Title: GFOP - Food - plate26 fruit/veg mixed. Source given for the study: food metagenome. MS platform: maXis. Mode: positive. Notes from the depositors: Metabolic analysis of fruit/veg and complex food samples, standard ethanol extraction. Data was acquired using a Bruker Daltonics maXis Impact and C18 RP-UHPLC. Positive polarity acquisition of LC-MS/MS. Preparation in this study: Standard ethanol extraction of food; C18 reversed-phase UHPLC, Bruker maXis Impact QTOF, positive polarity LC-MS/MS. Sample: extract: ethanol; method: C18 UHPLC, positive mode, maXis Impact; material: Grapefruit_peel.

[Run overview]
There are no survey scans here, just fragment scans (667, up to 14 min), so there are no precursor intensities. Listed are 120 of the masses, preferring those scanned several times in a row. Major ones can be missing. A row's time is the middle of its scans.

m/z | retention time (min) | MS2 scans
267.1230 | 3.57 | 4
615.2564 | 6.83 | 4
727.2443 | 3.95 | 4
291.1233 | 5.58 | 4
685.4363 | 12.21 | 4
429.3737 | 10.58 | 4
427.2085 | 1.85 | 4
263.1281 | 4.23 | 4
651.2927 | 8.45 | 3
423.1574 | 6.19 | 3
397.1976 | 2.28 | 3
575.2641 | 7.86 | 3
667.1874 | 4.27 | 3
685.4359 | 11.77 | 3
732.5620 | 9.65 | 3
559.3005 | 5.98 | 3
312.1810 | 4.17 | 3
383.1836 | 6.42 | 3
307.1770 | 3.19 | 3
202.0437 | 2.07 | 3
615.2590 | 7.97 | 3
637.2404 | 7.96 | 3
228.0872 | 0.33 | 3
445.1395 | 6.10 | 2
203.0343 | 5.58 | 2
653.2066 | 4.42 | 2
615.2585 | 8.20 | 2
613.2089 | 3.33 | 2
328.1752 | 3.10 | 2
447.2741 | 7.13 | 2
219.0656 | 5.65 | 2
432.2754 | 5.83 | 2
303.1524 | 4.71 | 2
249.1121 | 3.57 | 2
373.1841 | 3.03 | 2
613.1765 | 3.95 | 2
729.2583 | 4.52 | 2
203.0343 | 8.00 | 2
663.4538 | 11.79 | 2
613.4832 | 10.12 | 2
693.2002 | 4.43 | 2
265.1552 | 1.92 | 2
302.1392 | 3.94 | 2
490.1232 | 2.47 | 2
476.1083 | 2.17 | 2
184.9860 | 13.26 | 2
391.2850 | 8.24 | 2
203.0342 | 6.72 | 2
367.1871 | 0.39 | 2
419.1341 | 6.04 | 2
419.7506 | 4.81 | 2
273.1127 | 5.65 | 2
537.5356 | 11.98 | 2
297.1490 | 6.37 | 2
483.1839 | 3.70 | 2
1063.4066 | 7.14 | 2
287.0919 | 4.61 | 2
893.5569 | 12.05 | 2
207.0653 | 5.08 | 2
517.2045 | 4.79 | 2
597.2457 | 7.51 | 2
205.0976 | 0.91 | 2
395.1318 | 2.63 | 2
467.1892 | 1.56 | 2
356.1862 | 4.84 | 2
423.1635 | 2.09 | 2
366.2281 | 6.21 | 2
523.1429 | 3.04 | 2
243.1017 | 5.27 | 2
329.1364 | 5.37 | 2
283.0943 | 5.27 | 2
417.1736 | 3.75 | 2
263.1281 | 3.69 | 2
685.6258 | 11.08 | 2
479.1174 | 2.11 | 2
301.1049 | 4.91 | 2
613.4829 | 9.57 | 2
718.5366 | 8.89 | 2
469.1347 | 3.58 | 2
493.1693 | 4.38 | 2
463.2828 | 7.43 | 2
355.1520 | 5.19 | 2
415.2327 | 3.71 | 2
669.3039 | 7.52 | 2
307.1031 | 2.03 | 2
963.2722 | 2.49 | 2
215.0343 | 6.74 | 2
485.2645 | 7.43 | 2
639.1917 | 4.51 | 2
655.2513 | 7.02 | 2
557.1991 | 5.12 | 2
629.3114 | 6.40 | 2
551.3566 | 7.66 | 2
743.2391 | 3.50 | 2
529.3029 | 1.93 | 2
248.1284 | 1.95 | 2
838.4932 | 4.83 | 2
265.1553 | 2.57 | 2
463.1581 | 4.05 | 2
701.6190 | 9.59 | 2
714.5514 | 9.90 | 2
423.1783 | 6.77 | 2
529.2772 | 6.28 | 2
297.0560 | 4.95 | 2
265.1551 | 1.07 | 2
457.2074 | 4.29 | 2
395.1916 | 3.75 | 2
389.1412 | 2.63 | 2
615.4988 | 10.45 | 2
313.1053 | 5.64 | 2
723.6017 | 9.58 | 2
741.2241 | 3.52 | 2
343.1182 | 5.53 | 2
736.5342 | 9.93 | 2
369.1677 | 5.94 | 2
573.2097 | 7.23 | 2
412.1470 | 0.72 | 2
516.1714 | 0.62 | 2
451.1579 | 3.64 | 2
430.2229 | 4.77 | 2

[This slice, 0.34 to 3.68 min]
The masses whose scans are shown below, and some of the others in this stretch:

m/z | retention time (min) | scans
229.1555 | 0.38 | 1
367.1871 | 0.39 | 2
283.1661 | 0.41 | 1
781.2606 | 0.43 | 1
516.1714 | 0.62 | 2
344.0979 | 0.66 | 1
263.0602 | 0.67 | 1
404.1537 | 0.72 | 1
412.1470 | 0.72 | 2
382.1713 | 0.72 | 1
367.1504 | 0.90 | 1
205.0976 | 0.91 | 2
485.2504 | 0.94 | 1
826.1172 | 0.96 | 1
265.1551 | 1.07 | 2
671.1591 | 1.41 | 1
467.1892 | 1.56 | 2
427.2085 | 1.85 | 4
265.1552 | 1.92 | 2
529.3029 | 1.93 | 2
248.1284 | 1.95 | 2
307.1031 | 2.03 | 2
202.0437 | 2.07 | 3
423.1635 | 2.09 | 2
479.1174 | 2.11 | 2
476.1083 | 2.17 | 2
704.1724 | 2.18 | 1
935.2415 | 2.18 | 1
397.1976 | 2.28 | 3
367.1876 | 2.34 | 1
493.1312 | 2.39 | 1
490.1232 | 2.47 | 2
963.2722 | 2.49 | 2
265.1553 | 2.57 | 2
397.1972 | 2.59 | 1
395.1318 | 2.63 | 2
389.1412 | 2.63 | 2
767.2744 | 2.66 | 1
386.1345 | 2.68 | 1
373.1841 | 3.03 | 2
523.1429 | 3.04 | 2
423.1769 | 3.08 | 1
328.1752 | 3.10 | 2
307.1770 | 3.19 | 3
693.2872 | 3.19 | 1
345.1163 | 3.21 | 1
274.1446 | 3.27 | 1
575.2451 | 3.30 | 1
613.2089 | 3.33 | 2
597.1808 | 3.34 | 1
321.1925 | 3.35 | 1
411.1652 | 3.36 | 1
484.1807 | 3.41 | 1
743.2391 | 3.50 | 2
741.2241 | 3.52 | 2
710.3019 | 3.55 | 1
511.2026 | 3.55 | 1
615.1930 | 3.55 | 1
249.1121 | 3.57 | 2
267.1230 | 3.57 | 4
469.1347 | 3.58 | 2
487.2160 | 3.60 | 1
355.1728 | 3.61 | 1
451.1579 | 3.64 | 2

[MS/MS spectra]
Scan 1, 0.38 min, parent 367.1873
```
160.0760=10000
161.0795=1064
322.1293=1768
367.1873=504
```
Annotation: Losses from the precursor: C2H7N to 322.1293. [M+H]+ of C18H26N2O6; a weak lead is CN(C)CCc1c[nH]c2ccc(OC3OC(CO)C(O)C(O)C3O)cc12 or something close to it.

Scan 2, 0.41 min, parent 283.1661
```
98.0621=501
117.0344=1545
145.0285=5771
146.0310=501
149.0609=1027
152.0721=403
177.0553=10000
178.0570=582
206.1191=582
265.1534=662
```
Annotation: Tentative formulas, best first: C14H23N2O4+ 0.18.

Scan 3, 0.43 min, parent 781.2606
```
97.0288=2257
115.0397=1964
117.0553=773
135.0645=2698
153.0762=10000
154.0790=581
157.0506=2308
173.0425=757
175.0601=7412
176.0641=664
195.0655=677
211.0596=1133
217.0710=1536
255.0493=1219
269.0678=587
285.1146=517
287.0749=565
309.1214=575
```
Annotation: Assigned product ions: 175.0601 C7H11O5+, 153.0762 C5H13O5+. Tentative composition C29H49O24+.

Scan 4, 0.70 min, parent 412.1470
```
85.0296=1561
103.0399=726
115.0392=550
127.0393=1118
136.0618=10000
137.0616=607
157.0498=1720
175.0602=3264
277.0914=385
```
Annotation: Assigned product ions: 175.0602 C7H11O5+, 157.0498 C7H9O4+, 136.0618 C5H6N5+, 127.0393 C6H7O3+. Tentative composition C16H22N5O8+.

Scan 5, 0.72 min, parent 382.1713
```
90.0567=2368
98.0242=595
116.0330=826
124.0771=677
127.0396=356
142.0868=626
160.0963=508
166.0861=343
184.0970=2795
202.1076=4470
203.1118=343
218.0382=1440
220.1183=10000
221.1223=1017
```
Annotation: Losses from the precursor: C6H10O5 to 220.1183, C6H12O6 to 202.1076. [M+H]+ of C15H27NO10; a weak lead is CC(C)(COC1OC(CO)C(O)C(O)C1O)C(O)C(=O)NCCC(=O)O or something close to it. Likely class: Fatty Acyls.
Possible structures for C15H27NO10 [M+H]+ (probability): CC(C)(COC1OC(CO)C(O)C(O)C1O)C(O)C(=O)NCCC(=O)O, p=0.24; other, p=0.76

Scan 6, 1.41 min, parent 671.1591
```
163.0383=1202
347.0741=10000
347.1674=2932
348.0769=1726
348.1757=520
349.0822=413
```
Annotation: Tentative composition C30H32NaO16+.

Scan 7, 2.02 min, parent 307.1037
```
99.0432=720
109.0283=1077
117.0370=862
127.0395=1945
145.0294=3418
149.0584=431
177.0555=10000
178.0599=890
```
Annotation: Losses from the precursor: C6H12O6 to 127.0395. Tentative composition C12H19O9+. A better scan would help confirm this.
Possible structures for C12H20O10 [M+H-H2O]+ (probability): CC(O)(CC(=O)O)CC(=O)OCC1OC(O)C(O)C(O)C1O, p=0.24; OCC1=CC(O)C(O)C(OC2C(CO)OC(O)C(O)C2O)O1, p=0.03; other, p=0.73

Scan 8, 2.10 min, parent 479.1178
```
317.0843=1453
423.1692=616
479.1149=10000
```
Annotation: [M+Na]+ of C20H24O12; a weak lead is apiosylskimmin, O=c1ccc2ccc(OC3OC(COC4OCC(O)(CO)C4O)C(O)C(O)C3O)cc2o1 or something close to it. A better scan would help confirm this.
Possible structures for C20H24O12 [M+Na]+ (probability): apiosylskimmin, O=c1ccc2ccc(OC3OC(COC4OCC(O)(CO)C4O)C(O)C(O)C3O)cc2o1, p=0.34; O=c1ccc2ccc(OC3OC(CO)C(O)C(O)C3OC3OCC(O)(CO)C3O)cc2o1, p=0.13; O=c1ccc2ccc(OC3OC(COC4OCC(O)C(O)C4O)C(O)C(O)C3O)cc2o1, p=0.05; other, p=0.48

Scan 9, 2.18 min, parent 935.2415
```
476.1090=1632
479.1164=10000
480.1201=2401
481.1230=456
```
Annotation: [2M+Na]+ of C20H24O12; a weak lead is apiosylskimmin, O=c1ccc2ccc(OC3OC(COC4OCC(O)(CO)C4O)C(O)C(O)C3O)cc2o1 or something close to it. This ion alone may not settle the call.

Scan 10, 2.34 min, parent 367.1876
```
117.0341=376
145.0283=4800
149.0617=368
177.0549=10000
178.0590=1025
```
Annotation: Tentative formulas, best first: C18H27N2O6+ 0.20.

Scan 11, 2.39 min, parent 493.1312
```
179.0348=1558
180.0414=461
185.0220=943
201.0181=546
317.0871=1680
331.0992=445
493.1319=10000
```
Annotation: Likely formula C21H26O12 ([M+Na]+, ion C21H26NaO12+). This ion alone may not settle the call.

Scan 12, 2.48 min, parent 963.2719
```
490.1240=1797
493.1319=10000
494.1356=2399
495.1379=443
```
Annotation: Tentative composition C42H52NaO24+. This ion alone may not settle the call.

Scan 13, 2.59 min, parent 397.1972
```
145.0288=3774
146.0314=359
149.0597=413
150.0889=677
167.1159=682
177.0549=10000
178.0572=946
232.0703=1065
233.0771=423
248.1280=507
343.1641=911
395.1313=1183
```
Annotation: Likely formula C19H28N2O7 ([M+H]+, ion C19H29N2O7+).

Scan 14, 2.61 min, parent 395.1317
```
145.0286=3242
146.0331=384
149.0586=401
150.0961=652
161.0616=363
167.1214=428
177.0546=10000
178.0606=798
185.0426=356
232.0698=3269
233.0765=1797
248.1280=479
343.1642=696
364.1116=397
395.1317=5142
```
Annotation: [M+Na]+ of C17H24O9; probably Syringin, COc1cc(C=CCO)cc(OC)c1OC1OC(CO)C(O)C(O)C1O or a near isomer. Likely class: Organooxygen compounds. A better scan would help confirm this.

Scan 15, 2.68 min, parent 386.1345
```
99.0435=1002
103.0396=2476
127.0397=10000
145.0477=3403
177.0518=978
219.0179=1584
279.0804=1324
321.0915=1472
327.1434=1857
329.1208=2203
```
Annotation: Small ions: 127.0397 C6H7O3+, 103.0396 C4H7O3+.

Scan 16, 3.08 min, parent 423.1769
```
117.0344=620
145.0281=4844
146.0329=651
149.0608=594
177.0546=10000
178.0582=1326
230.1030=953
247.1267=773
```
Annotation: Likely formula C20H26N2O8 ([M+H]+, ion C20H27N2O8+).
Possible structures for C20H26N2O8 [M+H]+ (probability): COc1cc(C=CC(=O)NC(CCC(=O)NC(C(=O)O)C(C)C)C(=O)O)ccc1O (in silico), p=0.14; other, p=0.86

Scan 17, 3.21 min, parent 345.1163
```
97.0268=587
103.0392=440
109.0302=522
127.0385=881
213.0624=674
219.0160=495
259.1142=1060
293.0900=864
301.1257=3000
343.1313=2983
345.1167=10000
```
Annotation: Losses from the precursor: CO2 to 301.1257. Tentative composition C13H22NaO9+. A better scan would help confirm this.

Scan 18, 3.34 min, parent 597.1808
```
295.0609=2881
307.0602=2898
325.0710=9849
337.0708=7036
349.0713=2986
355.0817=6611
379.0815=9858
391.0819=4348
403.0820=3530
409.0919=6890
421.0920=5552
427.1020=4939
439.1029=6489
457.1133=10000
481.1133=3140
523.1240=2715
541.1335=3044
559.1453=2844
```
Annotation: Assigned product ions: 481.1133 C25H21O10+, 355.0817 C19H15O7+, 325.0710 C18H13O6+, 307.0602 C18H11O5+, 295.0609 C17H11O5+. Likely formula C27H32O15 ([M+H]+, ion C27H33O15+). Much of the strong signal is not assigned to this ion.

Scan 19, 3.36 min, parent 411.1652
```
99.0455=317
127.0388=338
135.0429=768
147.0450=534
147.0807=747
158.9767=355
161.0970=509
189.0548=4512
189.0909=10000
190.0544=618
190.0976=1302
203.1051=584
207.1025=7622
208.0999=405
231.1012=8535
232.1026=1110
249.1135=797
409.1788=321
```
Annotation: Losses from the precursor: C6H12O6 to 231.1012. Fragments: 231.1012 C14H15O3+, 207.1025 C12H15O3+, 189.0909 C12H13O2+. Likely formula C20H26O9 ([M+H]+, ion C20H27O9+).
Possible structures for C20H26O9 [M+H]+ (probability): CC(COC1OC(CO)C(O)C(O)C1O)C1Cc2c(ccc3c2OC(=O)CC3)O1, p=0.17; CC(C)(OC1OC(CO)C(O)C(O)C1O)C1Cc2c(ccc3c2OC(=O)CC3)O1 (in silico), p=0.09; other, p=0.74

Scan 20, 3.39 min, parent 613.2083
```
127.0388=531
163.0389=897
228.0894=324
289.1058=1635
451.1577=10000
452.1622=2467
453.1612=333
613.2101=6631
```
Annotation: Tentative formulas, best first: C21H38N2NaO17+ 0.10.

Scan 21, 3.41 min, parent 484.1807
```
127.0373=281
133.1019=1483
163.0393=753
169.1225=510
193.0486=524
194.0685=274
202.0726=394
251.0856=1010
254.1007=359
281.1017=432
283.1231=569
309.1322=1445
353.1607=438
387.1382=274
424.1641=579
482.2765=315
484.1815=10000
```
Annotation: Losses from the precursor: C8H13NO5 to 281.1017. Small ions: 169.1225 C10H17O2+, 133.1019 C10H13+.

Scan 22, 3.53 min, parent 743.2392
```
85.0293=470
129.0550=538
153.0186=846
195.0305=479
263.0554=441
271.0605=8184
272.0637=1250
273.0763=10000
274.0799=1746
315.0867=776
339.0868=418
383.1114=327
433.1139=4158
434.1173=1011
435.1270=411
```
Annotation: Assigned product ions: 273.0763 C15H13O5+, 271.0605 C15H11O5+. Likely formula C33H42O19 ([M+H]+, ion C33H43O19+). Likely class: Flavonoids.
Possible structures for C33H42O19 [M+H]+ (probability): CC1OC(OCC2OC(Oc3cc(O)c4c(c3)OC(c3ccc(OC5OC(CO)C(O)C(O)C5O)cc3)CC4=O)C(O)C(O)C2O)C(O)C(O)C1O, p=0.08; CC1OC(OC2C(Oc3cc(O)c4c(c3)OC(c3ccc(O)cc3)CC4=O)OC(COC3OC(CO)C(O)C(O)C3O)C(O)C2O)C(O)C(O)C1O (in silico), p=0.08; CC1OC(OC2C(Oc3cc(O)c4c(c3)OC(c3ccc(O)cc3)CC4=O)OC(CO)C(O)C2O)C(O)C(O)C1OC1OC(CO)C(O)C(O)C1O, p=0.06; CC1OC(OC2C(Oc3cc(O)c4c(c3)OC(c3ccc(OC5OC(CO)C(O)C(O)C5O)cc3)CC4=O)OC(CO)C(O)C2O)C(O)C(O)C1O, p=0.04; other, p=0.74

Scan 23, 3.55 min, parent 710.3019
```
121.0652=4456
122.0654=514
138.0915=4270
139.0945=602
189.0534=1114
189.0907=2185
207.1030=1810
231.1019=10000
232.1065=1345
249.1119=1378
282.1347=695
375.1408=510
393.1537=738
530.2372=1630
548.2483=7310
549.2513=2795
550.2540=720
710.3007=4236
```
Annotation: Losses from the precursor: C6H10O5 to 548.2483, C6H12O6 to 530.2372. Small ions: 138.0915 C8H12NO+, 121.0652 C8H9O+.

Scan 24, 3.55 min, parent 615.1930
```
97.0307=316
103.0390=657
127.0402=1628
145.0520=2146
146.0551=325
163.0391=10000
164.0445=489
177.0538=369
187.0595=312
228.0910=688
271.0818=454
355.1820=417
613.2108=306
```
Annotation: Tentative composition C27H35O16+.

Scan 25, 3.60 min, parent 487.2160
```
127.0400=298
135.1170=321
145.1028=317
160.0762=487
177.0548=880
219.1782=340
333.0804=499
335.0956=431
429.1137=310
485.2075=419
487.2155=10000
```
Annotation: Tentative composition C21H36NaO11+.
Possible structures for C21H36O11 [M+Na]+ (probability): C=CC(C)(CCC=C(C)CO)OC1OC(COC2OCC(O)C(O)C2O)C(O)C(O)C1O, p=0.16; other, p=0.84

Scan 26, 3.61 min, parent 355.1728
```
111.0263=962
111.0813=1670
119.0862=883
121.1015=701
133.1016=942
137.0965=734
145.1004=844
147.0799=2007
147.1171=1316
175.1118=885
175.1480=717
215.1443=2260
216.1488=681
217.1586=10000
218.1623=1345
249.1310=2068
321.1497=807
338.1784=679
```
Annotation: Likely formula C16H28O7 ([M+Na]+, ion C16H28NaO7+). A better scan would help confirm this.

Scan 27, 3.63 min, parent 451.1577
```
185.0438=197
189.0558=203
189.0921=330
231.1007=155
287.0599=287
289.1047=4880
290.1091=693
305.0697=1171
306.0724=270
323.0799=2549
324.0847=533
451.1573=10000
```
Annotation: Losses from the precursor: C6H10O5 to 289.1047. Assigned ions: 289.1047 C14H18NaO5+, 189.0921 C12H13O2+, 189.0558 C11H9O3+. Likely formula C20H28O10 ([M+Na]+, ion C20H28NaO10+).

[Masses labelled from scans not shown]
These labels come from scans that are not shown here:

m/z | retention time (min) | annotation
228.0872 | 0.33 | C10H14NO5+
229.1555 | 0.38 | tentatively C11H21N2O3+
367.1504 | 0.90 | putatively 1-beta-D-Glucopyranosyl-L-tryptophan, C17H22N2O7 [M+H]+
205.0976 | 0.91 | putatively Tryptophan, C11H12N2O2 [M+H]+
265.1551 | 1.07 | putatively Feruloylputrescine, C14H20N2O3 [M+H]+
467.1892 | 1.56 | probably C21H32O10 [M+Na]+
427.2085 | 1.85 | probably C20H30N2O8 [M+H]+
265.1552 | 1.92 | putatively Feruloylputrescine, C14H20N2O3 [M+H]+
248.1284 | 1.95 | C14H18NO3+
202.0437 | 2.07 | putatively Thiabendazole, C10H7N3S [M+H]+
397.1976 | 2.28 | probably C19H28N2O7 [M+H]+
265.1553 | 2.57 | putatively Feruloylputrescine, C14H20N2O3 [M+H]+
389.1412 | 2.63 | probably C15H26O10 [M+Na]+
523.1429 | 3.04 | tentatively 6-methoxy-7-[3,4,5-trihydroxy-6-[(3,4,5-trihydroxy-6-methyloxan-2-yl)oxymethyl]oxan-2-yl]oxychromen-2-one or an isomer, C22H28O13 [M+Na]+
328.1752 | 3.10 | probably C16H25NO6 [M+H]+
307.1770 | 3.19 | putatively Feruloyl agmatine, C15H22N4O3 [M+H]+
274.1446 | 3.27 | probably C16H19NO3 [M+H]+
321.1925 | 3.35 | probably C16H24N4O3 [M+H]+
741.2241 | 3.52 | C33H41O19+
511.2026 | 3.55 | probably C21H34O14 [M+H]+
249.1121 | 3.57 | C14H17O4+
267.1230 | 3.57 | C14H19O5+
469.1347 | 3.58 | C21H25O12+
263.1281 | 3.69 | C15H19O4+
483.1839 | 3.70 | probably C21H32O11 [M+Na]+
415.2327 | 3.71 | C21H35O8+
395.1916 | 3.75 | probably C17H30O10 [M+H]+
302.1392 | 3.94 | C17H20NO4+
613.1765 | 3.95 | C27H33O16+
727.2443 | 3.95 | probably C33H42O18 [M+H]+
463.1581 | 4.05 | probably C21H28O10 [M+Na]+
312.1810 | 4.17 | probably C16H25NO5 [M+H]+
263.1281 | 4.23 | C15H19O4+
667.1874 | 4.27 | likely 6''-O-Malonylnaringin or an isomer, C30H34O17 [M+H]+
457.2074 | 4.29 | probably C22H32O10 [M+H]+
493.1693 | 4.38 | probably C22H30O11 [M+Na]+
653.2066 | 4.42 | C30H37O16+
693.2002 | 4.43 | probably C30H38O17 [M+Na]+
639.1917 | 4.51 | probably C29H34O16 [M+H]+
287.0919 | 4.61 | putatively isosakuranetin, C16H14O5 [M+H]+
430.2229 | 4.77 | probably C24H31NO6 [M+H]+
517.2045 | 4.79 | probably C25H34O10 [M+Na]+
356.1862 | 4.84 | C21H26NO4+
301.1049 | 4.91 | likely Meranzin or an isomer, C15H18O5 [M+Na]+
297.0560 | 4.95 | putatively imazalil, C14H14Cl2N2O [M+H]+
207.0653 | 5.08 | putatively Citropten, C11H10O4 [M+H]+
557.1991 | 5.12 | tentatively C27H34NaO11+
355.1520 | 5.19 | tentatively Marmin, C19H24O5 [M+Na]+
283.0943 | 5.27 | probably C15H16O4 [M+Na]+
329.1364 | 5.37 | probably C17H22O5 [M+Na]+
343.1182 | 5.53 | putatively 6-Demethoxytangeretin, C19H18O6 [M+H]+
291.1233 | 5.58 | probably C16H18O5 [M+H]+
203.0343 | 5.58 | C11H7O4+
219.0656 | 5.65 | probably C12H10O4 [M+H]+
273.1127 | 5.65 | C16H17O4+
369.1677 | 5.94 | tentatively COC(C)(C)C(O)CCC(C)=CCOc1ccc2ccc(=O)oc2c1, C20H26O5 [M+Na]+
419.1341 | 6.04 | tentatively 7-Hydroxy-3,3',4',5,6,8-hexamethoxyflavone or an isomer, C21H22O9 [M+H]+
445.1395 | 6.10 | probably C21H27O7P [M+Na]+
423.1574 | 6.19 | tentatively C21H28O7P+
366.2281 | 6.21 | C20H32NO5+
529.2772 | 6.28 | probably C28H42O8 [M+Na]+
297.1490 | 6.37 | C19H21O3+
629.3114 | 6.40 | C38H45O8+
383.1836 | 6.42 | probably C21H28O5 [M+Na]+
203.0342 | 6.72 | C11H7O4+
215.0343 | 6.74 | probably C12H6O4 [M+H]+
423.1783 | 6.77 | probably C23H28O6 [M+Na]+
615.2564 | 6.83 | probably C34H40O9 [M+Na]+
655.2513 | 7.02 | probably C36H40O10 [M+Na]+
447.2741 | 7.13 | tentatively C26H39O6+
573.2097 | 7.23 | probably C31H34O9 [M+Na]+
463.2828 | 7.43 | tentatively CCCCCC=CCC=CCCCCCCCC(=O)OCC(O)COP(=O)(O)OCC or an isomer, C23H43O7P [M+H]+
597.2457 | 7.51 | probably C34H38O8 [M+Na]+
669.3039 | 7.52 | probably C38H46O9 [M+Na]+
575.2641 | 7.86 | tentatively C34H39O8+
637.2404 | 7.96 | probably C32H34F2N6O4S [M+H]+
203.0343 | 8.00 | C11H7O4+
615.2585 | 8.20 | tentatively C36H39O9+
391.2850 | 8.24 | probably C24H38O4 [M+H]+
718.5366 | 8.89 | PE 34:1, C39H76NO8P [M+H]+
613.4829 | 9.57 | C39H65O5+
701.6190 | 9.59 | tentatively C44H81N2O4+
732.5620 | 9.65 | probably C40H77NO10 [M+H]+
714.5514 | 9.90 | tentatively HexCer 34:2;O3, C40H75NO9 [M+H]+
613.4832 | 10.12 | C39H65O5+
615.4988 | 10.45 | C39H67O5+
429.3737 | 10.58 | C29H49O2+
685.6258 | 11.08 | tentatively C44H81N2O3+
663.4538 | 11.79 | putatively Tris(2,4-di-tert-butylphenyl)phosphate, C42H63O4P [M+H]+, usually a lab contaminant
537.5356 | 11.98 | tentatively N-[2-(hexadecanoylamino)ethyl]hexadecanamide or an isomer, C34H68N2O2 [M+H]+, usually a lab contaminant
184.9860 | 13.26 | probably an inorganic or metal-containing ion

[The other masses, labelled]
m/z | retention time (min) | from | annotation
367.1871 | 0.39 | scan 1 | tentatively CN(C)CCc1c[nH]c2ccc(OC3OC(CO)C(O)C(O)C3O)cc12 or an isomer, C18H26N2O6 [M+H]+
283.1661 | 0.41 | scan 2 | not assigned
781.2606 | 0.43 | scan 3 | tentatively C29H49O24+
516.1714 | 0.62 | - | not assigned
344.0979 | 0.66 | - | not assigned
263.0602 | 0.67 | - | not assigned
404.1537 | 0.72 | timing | probably [M+Na]+ of the molecule that gives 382.1713 (C15H27NO10)
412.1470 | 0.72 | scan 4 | tentatively C16H22N5O8+
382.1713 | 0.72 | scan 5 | tentatively CC(C)(COC1OC(CO)C(O)C(O)C1O)C(O)C(=O)NCCC(=O)O or an isomer, C15H27NO10 [M+H]+
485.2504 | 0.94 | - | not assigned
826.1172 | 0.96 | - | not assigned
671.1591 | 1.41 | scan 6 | tentatively C30H32NaO16+
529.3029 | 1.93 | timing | probably [2M+H]+ of the molecule that gives 265.1552 (putatively Feruloylputrescine)
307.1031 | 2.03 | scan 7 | tentatively C12H19O9+
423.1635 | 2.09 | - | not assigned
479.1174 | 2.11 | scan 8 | tentatively apiosylskimmin or an isomer, C20H24O12 [M+Na]+
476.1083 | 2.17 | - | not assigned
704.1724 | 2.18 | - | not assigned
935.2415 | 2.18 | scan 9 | tentatively apiosylskimmin or an isomer, C20H24O12 [2M+Na]+
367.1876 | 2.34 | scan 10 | not assigned
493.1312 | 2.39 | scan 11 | probably C21H26O12 [M+Na]+
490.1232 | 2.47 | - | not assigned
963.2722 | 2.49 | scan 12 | tentatively C42H52NaO24+
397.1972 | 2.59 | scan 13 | probably C19H28N2O7 [M+H]+
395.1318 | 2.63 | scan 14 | likely Syringin or an isomer, C17H24O9 [M+Na]+
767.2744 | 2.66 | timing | probably [2M+Na]+ of the molecule that gives 395.1318 (likely Syringin or an isomer)
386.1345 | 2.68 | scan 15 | not assigned
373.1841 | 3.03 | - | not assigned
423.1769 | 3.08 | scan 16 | probably C20H26N2O8 [M+H]+
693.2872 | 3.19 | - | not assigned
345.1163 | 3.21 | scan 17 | tentatively C13H22NaO9+
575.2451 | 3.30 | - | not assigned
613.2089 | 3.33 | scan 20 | not assigned
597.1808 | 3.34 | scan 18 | probably C27H32O15 [M+H]+ (the spectrum may be mixed)
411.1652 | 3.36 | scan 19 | probably C20H26O9 [M+H]+
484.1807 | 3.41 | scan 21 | not assigned
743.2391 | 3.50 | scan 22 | probably C33H42O19 [M+H]+
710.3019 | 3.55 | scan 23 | not assigned
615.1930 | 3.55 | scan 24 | tentatively C27H35O16+
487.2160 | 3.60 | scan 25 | tentatively C21H36NaO11+
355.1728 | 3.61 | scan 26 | probably C16H28O7 [M+Na]+
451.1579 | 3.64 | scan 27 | probably C20H28O10 [M+Na]+
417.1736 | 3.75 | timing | probably [M+Na]+ of the molecule that gives 395.1916 (C17H30O10)
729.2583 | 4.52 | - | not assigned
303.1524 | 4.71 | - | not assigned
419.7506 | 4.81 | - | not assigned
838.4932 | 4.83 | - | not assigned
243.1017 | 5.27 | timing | probably [M+H-H2O]+ of the molecule that gives 283.0943 (C15H16O4)
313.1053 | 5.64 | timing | probably [M+Na]+ of the molecule that gives 291.1233 (C16H18O5)
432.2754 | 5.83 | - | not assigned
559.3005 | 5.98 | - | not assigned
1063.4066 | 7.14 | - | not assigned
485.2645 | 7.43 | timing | probably [M+Na]+ of the molecule that gives 463.2828 (tentatively CCCCCC=CCC=CCCCCCCCC(=O)OCC(O)COP(=O)(O)OCC or an isomer)
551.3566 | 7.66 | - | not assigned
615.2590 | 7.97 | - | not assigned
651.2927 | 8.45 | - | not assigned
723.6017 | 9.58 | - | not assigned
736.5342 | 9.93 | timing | probably [M+Na]+ of the molecule that gives 714.5514 (tentatively HexCer 34:2;O3)
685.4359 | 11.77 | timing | probably [M+Na]+ of the molecule that gives 663.4538 (putatively Tris(2,4-di-tert-butylphenyl)phosphate), usually a lab contaminant
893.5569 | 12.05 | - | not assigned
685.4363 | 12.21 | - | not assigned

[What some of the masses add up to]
- At 0.72 min, 2 masses probably come from one molecule, tentatively CC(C)(COC1OC(CO)C(O)C(O)C1O)C(O)C(=O)NCCC(=O)O or an isomer (C15H27NO10): 382.1713 [M+H]+ and 404.1537 [M+Na]+.
- At 1.92 min, 2 masses probably come from one molecule, putatively Feruloylputrescine (C14H20N2O3): 265.1552 [M+H]+ and 529.3029 [2M+H]+.
- At 2.63 min, 2 masses probably come from one molecule, likely Syringin or an isomer (C17H24O9): 395.1318 [M+Na]+ and 767.2744 [2M+Na]+.
- At 3.75 min, 2 masses probably come from one molecule, C17H30O10: 395.1916 [M+H]+ and 417.1736 [M+Na]+.
- At 5.27 min, 2 masses probably come from one molecule, C15H16O4: 283.0943 [M+Na]+ and 243.1017 [M+H-H2O]+.
- At 5.58 min, 2 masses probably come from one molecule, C16H18O5: 291.1233 [M+H]+ and 313.1053 [M+Na]+.
- At 7.43 min, 2 masses probably come from one molecule, tentatively CCCCCC=CCC=CCCCCCCCC(=O)OCC(O)COP(=O)(O)OCC or an isomer (C23H43O7P): 463.2828 [M+H]+ and 485.2645 [M+Na]+.
- At 9.90 min, 2 masses probably come from one molecule, tentatively HexCer 34:2;O3 (C40H75NO9): 714.5514 [M+H]+ and 736.5342 [M+Na]+.
- At 11.79 min, 2 masses probably come from one molecule, putatively Tris(2,4-di-tert-butylphenyl)phosphate (C42H63O4P), usually a lab contaminant: 663.4538 [M+H]+ and 685.4359 [M+Na]+.